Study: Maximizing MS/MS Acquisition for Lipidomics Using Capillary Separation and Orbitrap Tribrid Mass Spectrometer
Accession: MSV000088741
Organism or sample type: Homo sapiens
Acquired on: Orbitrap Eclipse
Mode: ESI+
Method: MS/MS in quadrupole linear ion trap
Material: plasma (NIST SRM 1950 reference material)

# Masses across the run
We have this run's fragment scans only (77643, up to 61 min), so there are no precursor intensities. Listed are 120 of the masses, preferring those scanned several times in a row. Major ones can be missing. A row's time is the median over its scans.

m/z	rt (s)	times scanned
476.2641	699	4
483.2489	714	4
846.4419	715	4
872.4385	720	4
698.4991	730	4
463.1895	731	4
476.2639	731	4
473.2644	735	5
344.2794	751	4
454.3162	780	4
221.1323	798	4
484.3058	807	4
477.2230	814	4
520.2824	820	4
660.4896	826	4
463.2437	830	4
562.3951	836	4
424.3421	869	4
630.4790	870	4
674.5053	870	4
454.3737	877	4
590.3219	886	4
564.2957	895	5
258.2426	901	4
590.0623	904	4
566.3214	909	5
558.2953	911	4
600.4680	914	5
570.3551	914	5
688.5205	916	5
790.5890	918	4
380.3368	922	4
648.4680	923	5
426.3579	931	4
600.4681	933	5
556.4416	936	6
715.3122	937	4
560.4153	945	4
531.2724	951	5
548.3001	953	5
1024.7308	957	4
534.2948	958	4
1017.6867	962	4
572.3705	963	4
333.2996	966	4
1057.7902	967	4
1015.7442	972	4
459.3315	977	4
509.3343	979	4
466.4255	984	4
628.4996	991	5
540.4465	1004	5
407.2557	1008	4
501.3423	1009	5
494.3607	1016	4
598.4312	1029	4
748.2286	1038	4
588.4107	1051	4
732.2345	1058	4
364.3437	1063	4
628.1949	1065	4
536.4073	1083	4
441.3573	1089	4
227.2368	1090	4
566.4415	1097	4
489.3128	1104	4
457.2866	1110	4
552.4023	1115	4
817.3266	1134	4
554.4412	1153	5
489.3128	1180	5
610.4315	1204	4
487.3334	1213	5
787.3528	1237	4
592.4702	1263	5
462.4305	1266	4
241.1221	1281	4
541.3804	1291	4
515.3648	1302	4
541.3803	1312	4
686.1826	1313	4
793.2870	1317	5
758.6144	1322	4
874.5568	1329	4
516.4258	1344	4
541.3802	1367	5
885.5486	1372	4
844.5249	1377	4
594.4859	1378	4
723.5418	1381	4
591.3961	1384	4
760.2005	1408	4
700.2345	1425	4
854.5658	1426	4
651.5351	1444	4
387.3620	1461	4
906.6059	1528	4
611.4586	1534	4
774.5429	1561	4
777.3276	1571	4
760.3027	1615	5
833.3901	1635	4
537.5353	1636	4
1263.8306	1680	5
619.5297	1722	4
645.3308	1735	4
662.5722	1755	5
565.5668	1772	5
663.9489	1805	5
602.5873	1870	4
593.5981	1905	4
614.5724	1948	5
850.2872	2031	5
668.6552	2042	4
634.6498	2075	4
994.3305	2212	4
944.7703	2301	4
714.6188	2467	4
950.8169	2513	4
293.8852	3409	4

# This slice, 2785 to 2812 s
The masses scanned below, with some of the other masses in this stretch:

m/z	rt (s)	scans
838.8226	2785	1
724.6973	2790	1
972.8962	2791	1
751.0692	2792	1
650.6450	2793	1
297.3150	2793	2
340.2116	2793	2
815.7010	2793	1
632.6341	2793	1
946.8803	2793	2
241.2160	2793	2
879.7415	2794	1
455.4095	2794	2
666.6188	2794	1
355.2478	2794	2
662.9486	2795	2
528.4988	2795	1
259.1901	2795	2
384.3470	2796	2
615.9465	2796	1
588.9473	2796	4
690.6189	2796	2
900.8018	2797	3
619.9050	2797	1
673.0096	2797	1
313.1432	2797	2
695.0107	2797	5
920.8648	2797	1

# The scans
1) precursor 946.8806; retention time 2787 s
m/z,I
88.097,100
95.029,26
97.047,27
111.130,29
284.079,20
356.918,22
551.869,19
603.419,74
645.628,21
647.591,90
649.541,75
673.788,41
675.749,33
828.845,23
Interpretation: Ion formula probably C60H116NO6+. Much of the strong signal is not assigned to this ion.

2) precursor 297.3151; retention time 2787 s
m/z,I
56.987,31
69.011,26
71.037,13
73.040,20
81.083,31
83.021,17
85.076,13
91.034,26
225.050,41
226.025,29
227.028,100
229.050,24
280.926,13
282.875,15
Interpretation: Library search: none. No confident formula.

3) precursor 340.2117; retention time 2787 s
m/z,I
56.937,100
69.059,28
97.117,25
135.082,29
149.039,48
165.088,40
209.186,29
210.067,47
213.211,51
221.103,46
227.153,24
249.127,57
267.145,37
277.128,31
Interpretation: Ion formula probably C18H30NO5+.

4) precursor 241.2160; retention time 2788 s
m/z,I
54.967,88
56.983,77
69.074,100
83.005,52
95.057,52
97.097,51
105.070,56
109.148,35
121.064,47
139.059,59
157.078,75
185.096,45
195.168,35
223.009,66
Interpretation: Ion formula probably C15H29O2+. Much of the strong signal is not assigned to this ion.

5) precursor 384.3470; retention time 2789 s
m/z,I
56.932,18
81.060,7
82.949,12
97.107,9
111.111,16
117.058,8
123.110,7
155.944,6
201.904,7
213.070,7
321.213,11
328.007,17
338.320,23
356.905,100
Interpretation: Ion formula probably C23H46NO3+. Much of the strong signal is not assigned to this ion.

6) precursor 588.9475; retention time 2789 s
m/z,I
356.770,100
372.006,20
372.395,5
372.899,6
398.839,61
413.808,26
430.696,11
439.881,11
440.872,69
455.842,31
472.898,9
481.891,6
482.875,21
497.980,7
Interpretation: Reads as inorganic or metal-containing ion.

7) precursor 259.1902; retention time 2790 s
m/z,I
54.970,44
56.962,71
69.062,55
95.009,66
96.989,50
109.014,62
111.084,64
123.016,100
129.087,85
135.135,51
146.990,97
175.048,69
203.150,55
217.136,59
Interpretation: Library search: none. No confident formula.

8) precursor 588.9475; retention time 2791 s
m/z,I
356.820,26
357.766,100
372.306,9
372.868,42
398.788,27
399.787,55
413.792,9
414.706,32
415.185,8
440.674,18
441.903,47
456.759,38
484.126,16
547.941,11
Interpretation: Reads as inorganic or metal-containing ion.

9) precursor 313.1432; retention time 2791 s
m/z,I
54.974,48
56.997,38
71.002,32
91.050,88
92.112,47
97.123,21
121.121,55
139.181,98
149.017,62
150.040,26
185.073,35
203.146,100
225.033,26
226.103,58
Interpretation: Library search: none. No confident formula.

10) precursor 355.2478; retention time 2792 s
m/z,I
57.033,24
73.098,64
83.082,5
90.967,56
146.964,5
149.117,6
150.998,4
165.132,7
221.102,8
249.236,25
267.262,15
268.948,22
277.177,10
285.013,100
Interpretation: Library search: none. No confident formula.

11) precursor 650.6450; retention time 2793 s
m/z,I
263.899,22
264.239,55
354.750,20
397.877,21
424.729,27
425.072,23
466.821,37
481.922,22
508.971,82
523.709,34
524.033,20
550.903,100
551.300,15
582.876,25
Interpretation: Reads as inorganic or metal-containing ion.

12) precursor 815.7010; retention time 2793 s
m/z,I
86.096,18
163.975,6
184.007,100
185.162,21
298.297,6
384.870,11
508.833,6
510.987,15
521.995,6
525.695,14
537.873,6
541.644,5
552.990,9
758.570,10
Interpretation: Ion formula probably C47H96N2O6P+.

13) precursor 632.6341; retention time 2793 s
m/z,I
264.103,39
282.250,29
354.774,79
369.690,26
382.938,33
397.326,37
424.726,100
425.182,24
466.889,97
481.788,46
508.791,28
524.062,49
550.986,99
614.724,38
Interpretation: Reads as inorganic or metal-containing ion.

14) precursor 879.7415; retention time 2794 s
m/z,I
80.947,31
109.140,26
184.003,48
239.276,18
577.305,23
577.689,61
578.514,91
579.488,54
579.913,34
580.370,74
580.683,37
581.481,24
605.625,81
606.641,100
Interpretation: Ion formula probably C57H99O6+. A better scan would help confirm this.

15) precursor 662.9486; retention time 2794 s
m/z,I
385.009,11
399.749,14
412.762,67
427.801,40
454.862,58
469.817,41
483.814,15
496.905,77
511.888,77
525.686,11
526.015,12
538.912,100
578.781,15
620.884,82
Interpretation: Reads as inorganic or metal-containing ion.

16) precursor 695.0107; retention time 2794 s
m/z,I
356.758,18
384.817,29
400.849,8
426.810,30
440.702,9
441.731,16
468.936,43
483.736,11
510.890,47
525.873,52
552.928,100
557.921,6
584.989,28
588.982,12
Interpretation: Reads as inorganic or metal-containing ion.

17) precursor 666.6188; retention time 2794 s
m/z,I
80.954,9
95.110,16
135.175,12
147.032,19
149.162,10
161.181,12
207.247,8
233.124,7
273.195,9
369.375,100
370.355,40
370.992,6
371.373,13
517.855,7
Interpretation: Composition C45H80NO2+; not identified further. A better scan would help confirm this.

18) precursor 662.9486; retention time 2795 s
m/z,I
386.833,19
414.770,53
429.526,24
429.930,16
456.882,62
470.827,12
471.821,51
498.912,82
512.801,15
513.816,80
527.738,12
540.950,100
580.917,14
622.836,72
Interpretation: Reads as inorganic or metal-containing ion.

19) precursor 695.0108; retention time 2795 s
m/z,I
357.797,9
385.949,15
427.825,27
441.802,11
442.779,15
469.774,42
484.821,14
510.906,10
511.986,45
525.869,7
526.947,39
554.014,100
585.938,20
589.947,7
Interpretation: Reads as inorganic or metal-containing ion.

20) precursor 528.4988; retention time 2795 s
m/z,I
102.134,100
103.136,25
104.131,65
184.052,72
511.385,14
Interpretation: Ion formula probably C32H66NO4+. Much of the strong signal is not assigned to this ion.

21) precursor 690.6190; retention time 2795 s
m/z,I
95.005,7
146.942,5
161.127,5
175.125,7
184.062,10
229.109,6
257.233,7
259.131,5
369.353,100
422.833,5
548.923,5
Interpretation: cholesteryl ester; CE 20:4; C47H76O2; [M+NH4]+.

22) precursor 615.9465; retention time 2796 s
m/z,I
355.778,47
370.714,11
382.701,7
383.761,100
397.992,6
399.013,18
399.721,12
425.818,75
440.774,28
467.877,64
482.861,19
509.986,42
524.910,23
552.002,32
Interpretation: Reads as inorganic or metal-containing ion.

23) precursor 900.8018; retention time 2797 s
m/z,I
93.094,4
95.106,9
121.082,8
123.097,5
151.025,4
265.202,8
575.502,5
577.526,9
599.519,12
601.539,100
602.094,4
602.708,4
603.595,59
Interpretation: Composition C57H106NO6+; not identified further. Likely class: Glycerolipids.
Peak formulas, by exact mass:
m/z 575.502 C37H67O4+
m/z 601.539 C36H73O6+

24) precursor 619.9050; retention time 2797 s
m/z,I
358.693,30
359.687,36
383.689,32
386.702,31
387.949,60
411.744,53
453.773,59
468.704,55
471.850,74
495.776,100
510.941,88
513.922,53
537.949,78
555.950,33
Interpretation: Reads as inorganic or metal-containing ion.

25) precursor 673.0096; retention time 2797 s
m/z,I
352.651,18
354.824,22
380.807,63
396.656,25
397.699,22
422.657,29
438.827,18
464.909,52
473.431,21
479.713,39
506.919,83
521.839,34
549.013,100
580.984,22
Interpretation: Reads as inorganic or metal-containing ion.

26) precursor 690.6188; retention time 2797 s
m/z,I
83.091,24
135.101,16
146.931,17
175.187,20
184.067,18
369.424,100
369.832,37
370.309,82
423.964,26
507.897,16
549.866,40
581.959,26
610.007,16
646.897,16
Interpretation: Ion formula probably C47H80NO2+. A better scan would help confirm this. Much of the strong signal is not assigned to this ion.

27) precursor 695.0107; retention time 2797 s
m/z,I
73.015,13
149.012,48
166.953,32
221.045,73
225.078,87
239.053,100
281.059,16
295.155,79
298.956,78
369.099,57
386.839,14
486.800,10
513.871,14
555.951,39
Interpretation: Reads as inorganic or metal-containing ion. A better scan would help confirm this.

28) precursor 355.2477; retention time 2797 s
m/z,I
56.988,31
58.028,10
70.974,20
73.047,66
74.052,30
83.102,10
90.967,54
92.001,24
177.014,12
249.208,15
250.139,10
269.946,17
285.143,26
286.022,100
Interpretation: Reads as siloxane background ion. A better scan would help confirm this.

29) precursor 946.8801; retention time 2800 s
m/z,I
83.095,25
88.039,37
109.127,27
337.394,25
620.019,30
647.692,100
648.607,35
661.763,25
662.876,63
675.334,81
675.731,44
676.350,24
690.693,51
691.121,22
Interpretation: Ion formula probably C60H116NO6+. Much of the strong signal is not assigned to this ion.

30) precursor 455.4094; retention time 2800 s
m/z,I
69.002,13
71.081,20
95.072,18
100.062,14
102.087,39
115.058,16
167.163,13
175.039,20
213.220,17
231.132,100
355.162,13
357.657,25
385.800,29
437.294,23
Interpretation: Ion formula probably C28H55O4+. Much of the strong signal is not assigned to this ion.

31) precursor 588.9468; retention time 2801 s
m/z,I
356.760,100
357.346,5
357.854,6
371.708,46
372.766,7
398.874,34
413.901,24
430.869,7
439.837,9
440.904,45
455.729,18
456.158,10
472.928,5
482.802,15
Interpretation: Reads as inorganic or metal-containing ion.

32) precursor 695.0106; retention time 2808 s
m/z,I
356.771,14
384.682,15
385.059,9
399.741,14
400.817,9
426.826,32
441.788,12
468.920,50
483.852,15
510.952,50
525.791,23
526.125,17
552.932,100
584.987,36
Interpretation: Reads as inorganic or metal-containing ion.

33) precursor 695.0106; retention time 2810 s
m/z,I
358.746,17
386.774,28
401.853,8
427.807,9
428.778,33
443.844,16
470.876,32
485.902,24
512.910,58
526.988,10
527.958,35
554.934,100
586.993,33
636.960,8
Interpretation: Reads as inorganic or metal-containing ion.

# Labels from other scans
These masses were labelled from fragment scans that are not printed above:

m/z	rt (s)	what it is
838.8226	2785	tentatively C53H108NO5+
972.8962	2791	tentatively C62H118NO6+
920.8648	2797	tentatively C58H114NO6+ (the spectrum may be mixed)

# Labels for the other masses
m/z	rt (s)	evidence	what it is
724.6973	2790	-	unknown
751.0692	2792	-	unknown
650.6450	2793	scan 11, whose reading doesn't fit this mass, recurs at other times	unknown (perhaps background, or a peak's tail)
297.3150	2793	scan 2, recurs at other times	unknown (perhaps background, or a peak's tail)
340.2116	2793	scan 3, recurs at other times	tentatively C18H30NO5+ (perhaps background, or a peak's tail)
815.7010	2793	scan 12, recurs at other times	tentatively C47H96N2O6P+ (perhaps background, or a peak's tail)
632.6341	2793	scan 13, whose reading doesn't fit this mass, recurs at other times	unknown (perhaps background, or a peak's tail)
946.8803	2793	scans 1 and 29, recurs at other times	tentatively C60H116NO6+ (the spectrum may be mixed) (perhaps background, or a peak's tail)
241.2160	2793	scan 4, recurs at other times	tentatively C15H29O2+ (the spectrum may be mixed) (perhaps background, or a peak's tail)
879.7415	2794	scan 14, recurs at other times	tentatively C57H99O6+ (perhaps background, or a peak's tail)
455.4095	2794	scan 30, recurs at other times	tentatively C28H55O4+ (the spectrum may be mixed) (perhaps background, or a peak's tail)
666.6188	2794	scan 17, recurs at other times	probably C45H80NO2+ (perhaps background, or a peak's tail)
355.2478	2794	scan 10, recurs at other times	unknown (perhaps background, or a peak's tail)
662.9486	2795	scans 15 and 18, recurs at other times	probably an inorganic or metal-containing ion (perhaps background, or a peak's tail)
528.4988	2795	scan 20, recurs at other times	tentatively C32H66NO4+ (the spectrum may be mixed) (perhaps background, or a peak's tail)
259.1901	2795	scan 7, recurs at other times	unknown (perhaps background, or a peak's tail)
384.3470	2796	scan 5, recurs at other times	tentatively C23H46NO3+ (the spectrum may be mixed) (perhaps background, or a peak's tail)
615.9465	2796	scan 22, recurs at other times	probably an inorganic or metal-containing ion (perhaps background, or a peak's tail)
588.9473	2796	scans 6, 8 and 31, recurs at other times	probably an inorganic or metal-containing ion (perhaps background, or a peak's tail)
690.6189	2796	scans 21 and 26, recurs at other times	CE 20:4, C47H76O2 [M+NH4]+ (perhaps background, or a peak's tail)
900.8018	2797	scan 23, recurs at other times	C57H106NO6+ (perhaps background, or a peak's tail)
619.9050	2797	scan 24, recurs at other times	probably an inorganic or metal-containing ion (perhaps background, or a peak's tail)
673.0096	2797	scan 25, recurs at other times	probably an inorganic or metal-containing ion (perhaps background, or a peak's tail)
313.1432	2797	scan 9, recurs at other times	unknown (perhaps background, or a peak's tail)
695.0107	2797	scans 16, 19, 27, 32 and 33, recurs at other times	probably an inorganic or metal-containing ion (perhaps background, or a peak's tail)